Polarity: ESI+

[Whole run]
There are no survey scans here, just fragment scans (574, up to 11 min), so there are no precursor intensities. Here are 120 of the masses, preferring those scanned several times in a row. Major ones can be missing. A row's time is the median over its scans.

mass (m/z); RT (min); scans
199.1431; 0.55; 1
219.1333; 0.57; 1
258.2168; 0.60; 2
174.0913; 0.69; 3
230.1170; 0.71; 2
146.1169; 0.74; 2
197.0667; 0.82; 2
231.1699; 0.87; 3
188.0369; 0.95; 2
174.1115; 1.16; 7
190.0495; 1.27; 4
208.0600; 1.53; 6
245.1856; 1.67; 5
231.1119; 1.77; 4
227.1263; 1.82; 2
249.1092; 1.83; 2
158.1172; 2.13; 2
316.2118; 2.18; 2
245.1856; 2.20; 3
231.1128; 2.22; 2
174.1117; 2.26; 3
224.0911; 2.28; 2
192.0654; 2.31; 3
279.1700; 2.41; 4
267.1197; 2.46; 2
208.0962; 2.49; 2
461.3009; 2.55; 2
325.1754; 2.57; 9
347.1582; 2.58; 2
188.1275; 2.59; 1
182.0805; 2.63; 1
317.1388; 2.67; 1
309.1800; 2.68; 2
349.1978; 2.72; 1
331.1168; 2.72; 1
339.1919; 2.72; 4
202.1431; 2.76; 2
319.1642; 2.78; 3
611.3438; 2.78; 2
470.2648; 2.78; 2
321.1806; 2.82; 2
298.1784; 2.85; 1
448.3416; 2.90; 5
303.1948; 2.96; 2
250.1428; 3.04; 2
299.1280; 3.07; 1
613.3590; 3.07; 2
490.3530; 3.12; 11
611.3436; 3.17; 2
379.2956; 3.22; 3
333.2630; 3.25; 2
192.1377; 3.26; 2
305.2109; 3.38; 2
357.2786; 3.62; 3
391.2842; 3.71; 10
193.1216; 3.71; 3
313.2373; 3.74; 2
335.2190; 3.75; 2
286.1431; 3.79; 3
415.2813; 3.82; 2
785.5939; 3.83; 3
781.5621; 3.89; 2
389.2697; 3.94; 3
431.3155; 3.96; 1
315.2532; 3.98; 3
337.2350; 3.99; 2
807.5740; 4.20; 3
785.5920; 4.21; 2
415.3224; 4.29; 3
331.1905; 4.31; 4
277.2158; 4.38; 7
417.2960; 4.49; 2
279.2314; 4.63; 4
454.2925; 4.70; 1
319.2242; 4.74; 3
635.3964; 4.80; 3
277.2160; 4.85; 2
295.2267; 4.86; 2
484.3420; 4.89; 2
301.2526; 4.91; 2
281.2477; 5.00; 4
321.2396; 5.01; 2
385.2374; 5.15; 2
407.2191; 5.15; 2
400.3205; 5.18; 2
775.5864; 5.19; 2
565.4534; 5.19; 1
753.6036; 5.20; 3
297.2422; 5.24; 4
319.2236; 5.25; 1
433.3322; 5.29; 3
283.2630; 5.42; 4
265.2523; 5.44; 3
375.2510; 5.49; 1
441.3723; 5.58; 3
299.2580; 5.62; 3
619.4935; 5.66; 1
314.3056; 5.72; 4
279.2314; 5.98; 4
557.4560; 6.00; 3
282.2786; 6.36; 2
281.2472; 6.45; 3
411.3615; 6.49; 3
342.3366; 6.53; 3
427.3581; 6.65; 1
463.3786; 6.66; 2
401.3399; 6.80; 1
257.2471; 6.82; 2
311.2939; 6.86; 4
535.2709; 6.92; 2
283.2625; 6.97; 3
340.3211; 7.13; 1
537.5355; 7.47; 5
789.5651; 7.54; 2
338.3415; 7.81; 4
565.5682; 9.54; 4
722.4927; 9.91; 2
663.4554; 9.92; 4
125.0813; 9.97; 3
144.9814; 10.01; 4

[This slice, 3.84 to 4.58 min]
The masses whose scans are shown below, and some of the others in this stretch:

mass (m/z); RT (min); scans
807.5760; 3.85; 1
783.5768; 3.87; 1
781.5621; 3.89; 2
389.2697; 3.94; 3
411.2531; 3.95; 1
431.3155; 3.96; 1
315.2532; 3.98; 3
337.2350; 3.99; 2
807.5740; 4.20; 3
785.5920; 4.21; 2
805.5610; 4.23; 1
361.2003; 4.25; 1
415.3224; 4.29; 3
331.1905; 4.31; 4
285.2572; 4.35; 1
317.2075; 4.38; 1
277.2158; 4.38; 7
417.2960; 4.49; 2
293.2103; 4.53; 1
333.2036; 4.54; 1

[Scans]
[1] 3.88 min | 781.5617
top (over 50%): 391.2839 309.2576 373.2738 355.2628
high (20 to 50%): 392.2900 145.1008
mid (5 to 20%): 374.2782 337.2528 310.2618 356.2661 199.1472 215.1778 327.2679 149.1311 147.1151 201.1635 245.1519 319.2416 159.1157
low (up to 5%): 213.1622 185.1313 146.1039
The ion is C48H77O8+. Estimated probability 1.00.
Annotated peaks: 391.2839 = C24H39O4+; 373.2738 = C24H37O3+; 355.2628 = C24H35O2+; 337.2528 = C24H33O+; 327.2679 = C23H35O+; 319.2416 = C24H31+; 309.2576 = C23H33+; 245.1519 = C16H21O2+; 215.1778 = C16H23+; 213.1622 = C16H21+; 201.1635 = C15H21+; 199.1472 = C15H19+; 159.1157 = C12H15+; 145.1008 = C11H13+

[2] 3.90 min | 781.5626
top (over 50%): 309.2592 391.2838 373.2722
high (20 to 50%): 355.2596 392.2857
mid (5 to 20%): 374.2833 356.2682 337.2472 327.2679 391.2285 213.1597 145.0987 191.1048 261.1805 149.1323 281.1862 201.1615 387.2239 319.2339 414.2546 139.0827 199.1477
The ion is C48H77O8+. Estimated probability 1.00. Likely class: Steroids and steroid derivatives.
Annotated peaks: 391.2838 = C24H39O4+; 391.2285 = C26H31O3+; 374.2833 = C24H38O3+•; 373.2722 = C24H37O3+; 356.2682 = C24H36O2+•; 327.2679 = C23H35O+; 309.2592 = C23H33+; 199.1477 = C15H19+; 149.1323 = C11H17+

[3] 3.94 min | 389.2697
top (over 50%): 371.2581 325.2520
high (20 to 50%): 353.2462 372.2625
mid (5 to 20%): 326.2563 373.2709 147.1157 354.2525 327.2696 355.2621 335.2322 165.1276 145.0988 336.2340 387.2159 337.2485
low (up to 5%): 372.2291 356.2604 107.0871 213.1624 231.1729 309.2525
The ion is C24H37O4+. Estimated probability 1.00.
Annotated peaks: 371.2581 = C24H35O3+ (H2O lost); 353.2462 = C24H33O2+ (2 H2O lost); 327.2696 = C23H35O+ (CH2O3 lost); 325.2520 = C23H33O+ (CH2O2 + H2O lost); 231.1729 = C16H23O+; 213.1624 = C16H21+; 165.1276 = C11H17O+; 147.1157 = C11H15+

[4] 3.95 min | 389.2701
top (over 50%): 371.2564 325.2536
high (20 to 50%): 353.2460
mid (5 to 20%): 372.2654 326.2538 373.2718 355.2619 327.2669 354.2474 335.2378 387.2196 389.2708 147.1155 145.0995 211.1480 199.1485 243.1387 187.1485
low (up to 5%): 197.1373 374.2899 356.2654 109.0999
The ion is C24H37O4+. Estimated probability 1.00. Likely class: Steroids and steroid derivatives.
Annotated peaks: 389.2708 = C24H37O4+ (precursor); 372.2654 = C24H36O3+•; 371.2564 = C24H35O3+ (H2O lost); 353.2460 = C24H33O2+ (2 H2O lost); 335.2378 = C24H31O+ (3 H2O lost); 327.2669 = C23H35O+ (CH2O3 lost); 325.2536 = C23H33O+ (CH2O2 + H2O lost); 243.1387 = C16H19O2+; 211.1480 = C16H19+; 199.1485 = C15H19+; 187.1485 = C14H19+

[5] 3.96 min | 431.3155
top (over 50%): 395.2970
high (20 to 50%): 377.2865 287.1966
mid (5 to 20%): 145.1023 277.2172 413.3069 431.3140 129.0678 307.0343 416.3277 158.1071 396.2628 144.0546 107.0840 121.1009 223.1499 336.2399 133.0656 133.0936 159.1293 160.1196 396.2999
The ion is C27H43O4+. This scan alone may not settle the call.

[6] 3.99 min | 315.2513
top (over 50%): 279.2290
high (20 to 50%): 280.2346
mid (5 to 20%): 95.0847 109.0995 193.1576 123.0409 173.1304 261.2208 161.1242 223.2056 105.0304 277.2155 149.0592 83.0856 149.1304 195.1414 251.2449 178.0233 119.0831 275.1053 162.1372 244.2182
The ion is C18H35O4+. This scan alone may not settle the call.

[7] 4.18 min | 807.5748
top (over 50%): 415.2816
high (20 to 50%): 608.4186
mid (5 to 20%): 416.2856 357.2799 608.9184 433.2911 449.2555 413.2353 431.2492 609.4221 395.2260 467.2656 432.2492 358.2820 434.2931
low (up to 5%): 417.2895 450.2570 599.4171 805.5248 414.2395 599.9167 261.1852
The ion is C48H80NaO8+. Estimated probability 1.00.
Annotated peaks: 467.2656 = C25H39O8+; 449.2555 = C25H37O7+; 357.2799 = C24H37O2+

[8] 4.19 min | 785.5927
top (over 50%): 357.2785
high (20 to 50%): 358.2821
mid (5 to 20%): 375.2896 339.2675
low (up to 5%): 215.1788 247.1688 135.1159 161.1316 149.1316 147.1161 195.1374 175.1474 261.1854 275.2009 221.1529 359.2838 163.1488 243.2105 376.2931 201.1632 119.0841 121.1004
The ion is C48H81O8+. Estimated probability 1.00.
Annotated peaks: 375.2896 = C24H39O3+; 357.2785 = C24H37O2+; 339.2675 = C24H35O+; 215.1788 = C16H23+

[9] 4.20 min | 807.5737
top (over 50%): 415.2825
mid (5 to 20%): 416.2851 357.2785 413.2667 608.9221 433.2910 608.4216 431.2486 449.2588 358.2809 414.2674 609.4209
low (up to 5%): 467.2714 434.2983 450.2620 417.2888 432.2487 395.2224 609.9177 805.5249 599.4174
The ion is C48H80NaO8+. Estimated probability 1.00.

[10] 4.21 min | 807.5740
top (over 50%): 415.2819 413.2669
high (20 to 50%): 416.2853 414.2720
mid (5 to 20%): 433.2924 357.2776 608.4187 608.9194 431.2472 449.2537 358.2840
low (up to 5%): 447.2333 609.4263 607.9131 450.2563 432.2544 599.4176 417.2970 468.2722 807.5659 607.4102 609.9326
The ion is C48H80NaO8+. Estimated probability 0.96. Likely class: Steroids and steroid derivatives.
Annotated peaks: 807.5659 = C48H80NaO8+ (precursor); 449.2537 = C25H37O7+; 447.2333 = C23H36NaO7+

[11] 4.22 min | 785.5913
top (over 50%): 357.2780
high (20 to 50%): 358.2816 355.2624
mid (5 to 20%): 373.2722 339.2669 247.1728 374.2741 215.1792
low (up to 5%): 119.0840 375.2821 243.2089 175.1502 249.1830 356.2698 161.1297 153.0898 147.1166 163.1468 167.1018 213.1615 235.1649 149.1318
The ion is C48H81O8+. Estimated probability 1.00.
Annotated peaks: 373.2722 = C24H37O3+; 357.2780 = C24H37O2+; 355.2624 = C24H35O2+; 339.2669 = C24H35O+; 243.2089 = C18H27+; 215.1792 = C16H23+

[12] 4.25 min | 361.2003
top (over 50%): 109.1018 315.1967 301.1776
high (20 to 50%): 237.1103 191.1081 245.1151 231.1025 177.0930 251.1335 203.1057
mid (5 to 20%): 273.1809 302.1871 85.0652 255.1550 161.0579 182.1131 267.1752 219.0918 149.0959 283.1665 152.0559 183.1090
The ion is C21H29O5+. Estimated probability 0.96. Likely class: Prenol lipids.
Ranked candidates for C21H28O5 [M+H]+: COC(=O)C1(C)CCCC2(C)C3=C(CCC12)C(O)=C(C(C)C)C(=O)C3=O (7%); Taiwaniaquinone E, COC(=O)C1C2=C(C(=O)C(O)=C(C(C)C)C2=O)C2(C)CCCC(C)(C)C12 (5%); other (88%)
Annotated peaks: 315.1967 = C20H27O3+ (CH2O2 lost); 302.1871 = C19H26O3+•; 301.1776 = C19H25O3+ (C2H4O2 lost); 267.1752 = C19H23O+ (C2H6O4 lost); 237.1103 = C13H17O4+; 231.1025 = C14H15O3+; 203.1057 = C13H15O2+; 149.0959 = C10H13O+; 109.1018 = C8H13+; 85.0652 = C5H9O+

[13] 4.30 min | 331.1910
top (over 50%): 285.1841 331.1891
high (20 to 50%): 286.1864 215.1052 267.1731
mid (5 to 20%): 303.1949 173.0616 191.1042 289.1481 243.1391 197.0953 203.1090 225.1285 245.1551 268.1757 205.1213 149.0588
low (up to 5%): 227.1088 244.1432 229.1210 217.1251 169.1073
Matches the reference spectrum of carnosol. Formula C20H26O4, ion [M+H]+, structure CC(C)c1cc2c(c(O)c1O)C13CCCC(C)(C)C1CC2OC3=O.
Annotated peaks: 331.1891 = C20H27O4+ (precursor); 303.1949 = C19H27O3+ (CO lost); 285.1841 = C19H25O2+ (CH2O2 lost); 267.1731 = C19H23O+ (CH2O2 + H2O lost); 243.1391 = C16H19O2+ (C4H8O2 lost); 229.1210 = C15H17O2+; 225.1285 = C16H17O+; 215.1052 = C14H15O2+; 205.1213 = C13H17O2+; 197.0953 = C14H13O+; 149.0588 = C9H9O2+

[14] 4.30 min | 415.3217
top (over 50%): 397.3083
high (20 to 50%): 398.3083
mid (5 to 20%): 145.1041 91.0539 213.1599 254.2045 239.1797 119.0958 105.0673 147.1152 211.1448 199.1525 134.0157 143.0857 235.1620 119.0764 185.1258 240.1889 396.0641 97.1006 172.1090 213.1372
The ion is C27H43O3+. Estimated probability 0.99. Likely class: Steroids and steroid derivatives.
Annotated peaks: 397.3083 = C27H41O2+ (H2O lost); 239.1797 = C18H23+; 143.0857 = C11H11+; 97.1006 = C7H13+; 91.0539 = C7H7+

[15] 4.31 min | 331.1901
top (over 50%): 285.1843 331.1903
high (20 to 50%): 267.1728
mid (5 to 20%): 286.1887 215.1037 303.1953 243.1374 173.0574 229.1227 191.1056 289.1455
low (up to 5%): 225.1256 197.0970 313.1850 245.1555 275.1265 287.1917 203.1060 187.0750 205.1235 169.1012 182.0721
Neutral formula C20H26O4 ([M+H]+); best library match carnosol, SMILES CC(C)c1cc2c(c(O)c1O)C13CCCC(C)(C)C1CC2OC3=O.
Annotated peaks: 331.1903 = C20H27O4+ (precursor); 303.1953 = C19H27O3+ (CO lost); 285.1843 = C19H25O2+ (CH2O2 lost); 275.1265 = C16H19O4+ (C4H8 lost); 267.1728 = C19H23O+ (CH2O2 + H2O lost); 243.1374 = C16H19O2+ (C4H8O2 lost); 229.1227 = C15H17O2+; 225.1256 = C16H17O+; 205.1235 = C13H17O2+; 203.1060 = C13H15O2+; 197.0970 = C14H13O+; 191.1056 = C12H15O2+; 187.0750 = C12H11O2+; 169.1012 = C13H13+

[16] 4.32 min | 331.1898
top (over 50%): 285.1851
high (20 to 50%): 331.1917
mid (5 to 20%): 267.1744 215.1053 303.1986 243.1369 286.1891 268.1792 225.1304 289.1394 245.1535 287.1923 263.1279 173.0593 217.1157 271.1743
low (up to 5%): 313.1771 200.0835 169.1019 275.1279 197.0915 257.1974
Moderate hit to carnosol, CC(C)c1cc2c(c(O)c1O)C13CCCC(C)(C)C1CC2OC3=O; C20H26O4 as [M+H]+. The formula is firmer than the structure.
Annotated peaks: 331.1917 = C20H27O4+ (precursor); 285.1851 = C19H25O2+ (CH2O2 lost); 275.1279 = C16H19O4+ (C4H8 lost); 267.1744 = C19H23O+ (CH2O2 + H2O lost); 263.1279 = C15H19O4+ (C5H8 lost); 245.1535 = C16H21O2+ (C4H6O2 lost); 243.1369 = C16H19O2+ (C4H8O2 lost); 215.1053 = C14H15O2+; 173.0593 = C11H9O2+; 169.1019 = C13H13+

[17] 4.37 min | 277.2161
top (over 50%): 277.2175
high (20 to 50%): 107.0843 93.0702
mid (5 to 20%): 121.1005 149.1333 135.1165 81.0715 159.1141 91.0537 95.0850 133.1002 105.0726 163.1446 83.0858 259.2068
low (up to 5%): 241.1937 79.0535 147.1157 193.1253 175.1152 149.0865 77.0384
The ion is C18H29O2+. Estimated probability 1.00.
Annotated peaks: 277.2175 = C18H29O2+ (precursor); 259.2068 = C18H27O+ (H2O lost); 241.1937 = C18H25+ (2 H2O lost); 149.1333 = C11H17+; 147.1157 = C11H15+; 135.1165 = C10H15+; 133.1002 = C10H13+; 121.1005 = C9H13+; 107.0843 = C8H11+; 95.0850 = C7H11+; 93.0702 = C7H9+; 91.0537 = C7H7+; 83.0858 = C6H11+; 79.0535 = C6H7+; 77.0384 = C6H5+

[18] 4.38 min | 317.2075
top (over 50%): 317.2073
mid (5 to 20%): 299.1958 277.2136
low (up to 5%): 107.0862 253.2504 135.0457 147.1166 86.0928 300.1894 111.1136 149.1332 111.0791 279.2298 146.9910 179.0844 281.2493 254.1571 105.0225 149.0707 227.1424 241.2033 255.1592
Precursor loses H2O to 299.1958. Formula candidates: C15H29N2O5+ 0.78. The first would be C15H28N2O5 as [M+H]+. If C15H29N2O5+: assigned ions: 299.1958 C15H27N2O4+, 255.1592 C14H23O4+, 149.1332 C11H17+, 149.0707 C8H9N2O+, 147.1166 C11H15+, 107.0862 C8H11+.

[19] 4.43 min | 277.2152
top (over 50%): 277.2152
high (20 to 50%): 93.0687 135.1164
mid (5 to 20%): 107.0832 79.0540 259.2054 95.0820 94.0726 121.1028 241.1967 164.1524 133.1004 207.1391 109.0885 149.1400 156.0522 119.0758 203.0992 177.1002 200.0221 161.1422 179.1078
Best ion formula, uncertain: C18H29O2+.

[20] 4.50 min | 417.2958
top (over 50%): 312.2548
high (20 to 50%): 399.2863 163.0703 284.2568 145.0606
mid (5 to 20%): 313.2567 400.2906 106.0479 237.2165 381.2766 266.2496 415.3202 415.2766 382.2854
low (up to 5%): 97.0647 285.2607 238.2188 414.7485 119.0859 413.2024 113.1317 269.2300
Likely formula C21H40N2O6 ([M+H]+, ion C21H41N2O6+). Estimated probability 0.95.
Ranked candidates for C21H40N2O6 [M+H]+: CCCCCCCCCCCCCC(O)CC(=O)NCC(=O)NC(CO)C(=O)O (in silico) (20%); CC(C)CCCCCCCCCCC(O)CC(=O)NCC(=O)NC(CO)C(=O)O (in silico) (4%); other (76%)
Annotated peaks: 399.2863 = C21H39N2O5+ (H2O lost); 381.2766 = C21H37N2O4+ (2 H2O lost); 312.2548 = C18H34NO3+; 284.2568 = C17H34NO2+; 163.0703 = C5H11N2O4+; 145.0606 = C5H9N2O3+; 119.0859 = C9H11+; 97.0647 = C6H9O+

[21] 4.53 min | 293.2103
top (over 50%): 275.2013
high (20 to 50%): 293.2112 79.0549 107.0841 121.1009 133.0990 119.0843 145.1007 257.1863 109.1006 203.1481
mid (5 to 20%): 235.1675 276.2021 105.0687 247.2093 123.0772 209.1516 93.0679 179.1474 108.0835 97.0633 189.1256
The ion is C18H29O3+. Estimated probability 0.98.
Annotated peaks: 293.2112 = C18H29O3+ (precursor); 275.2013 = C18H27O2+ (H2O lost); 235.1675 = C15H23O2+ (C3H6O lost); 145.1007 = C11H13+; 121.1009 = C9H13+; 109.1006 = C8H13+; 105.0687 = C8H9+; 79.0549 = C6H7+

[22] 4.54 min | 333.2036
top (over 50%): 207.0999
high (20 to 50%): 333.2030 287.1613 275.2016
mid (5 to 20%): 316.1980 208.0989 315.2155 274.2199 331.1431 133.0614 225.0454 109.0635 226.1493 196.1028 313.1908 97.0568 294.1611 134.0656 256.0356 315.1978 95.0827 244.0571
Best ion formula, uncertain: C18H30NaO4+. Estimated probability 0.76.
Annotated peaks: 333.2030 = C18H30NaO4+ (precursor); 287.1613 = C16H24NaO3+ (C2H6O lost); 275.2016 = C18H27O2+; 133.0614 = C7H10NaO+

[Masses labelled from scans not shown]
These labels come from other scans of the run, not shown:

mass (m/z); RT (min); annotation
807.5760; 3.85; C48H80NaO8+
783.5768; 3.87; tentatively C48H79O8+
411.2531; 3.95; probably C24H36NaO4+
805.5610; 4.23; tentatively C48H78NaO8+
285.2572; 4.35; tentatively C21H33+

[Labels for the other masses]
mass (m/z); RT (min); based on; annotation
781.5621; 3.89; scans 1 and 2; C48H77O8+
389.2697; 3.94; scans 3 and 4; C24H37O4+
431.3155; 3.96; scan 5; probably C27H43O4+
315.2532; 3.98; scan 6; probably C18H35O4+
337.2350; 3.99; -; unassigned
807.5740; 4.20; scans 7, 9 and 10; C48H80NaO8+
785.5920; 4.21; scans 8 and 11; C48H81O8+
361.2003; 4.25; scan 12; C21H29O5+
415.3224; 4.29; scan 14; C27H43O3+
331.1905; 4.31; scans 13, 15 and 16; putatively carnosol, C20H26O4 [M+H]+
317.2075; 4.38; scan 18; unassigned
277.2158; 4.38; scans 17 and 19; C18H29O2+
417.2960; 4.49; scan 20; probably C21H40N2O6 [M+H]+
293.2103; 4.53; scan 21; C18H29O3+
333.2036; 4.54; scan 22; tentatively C18H30NaO4+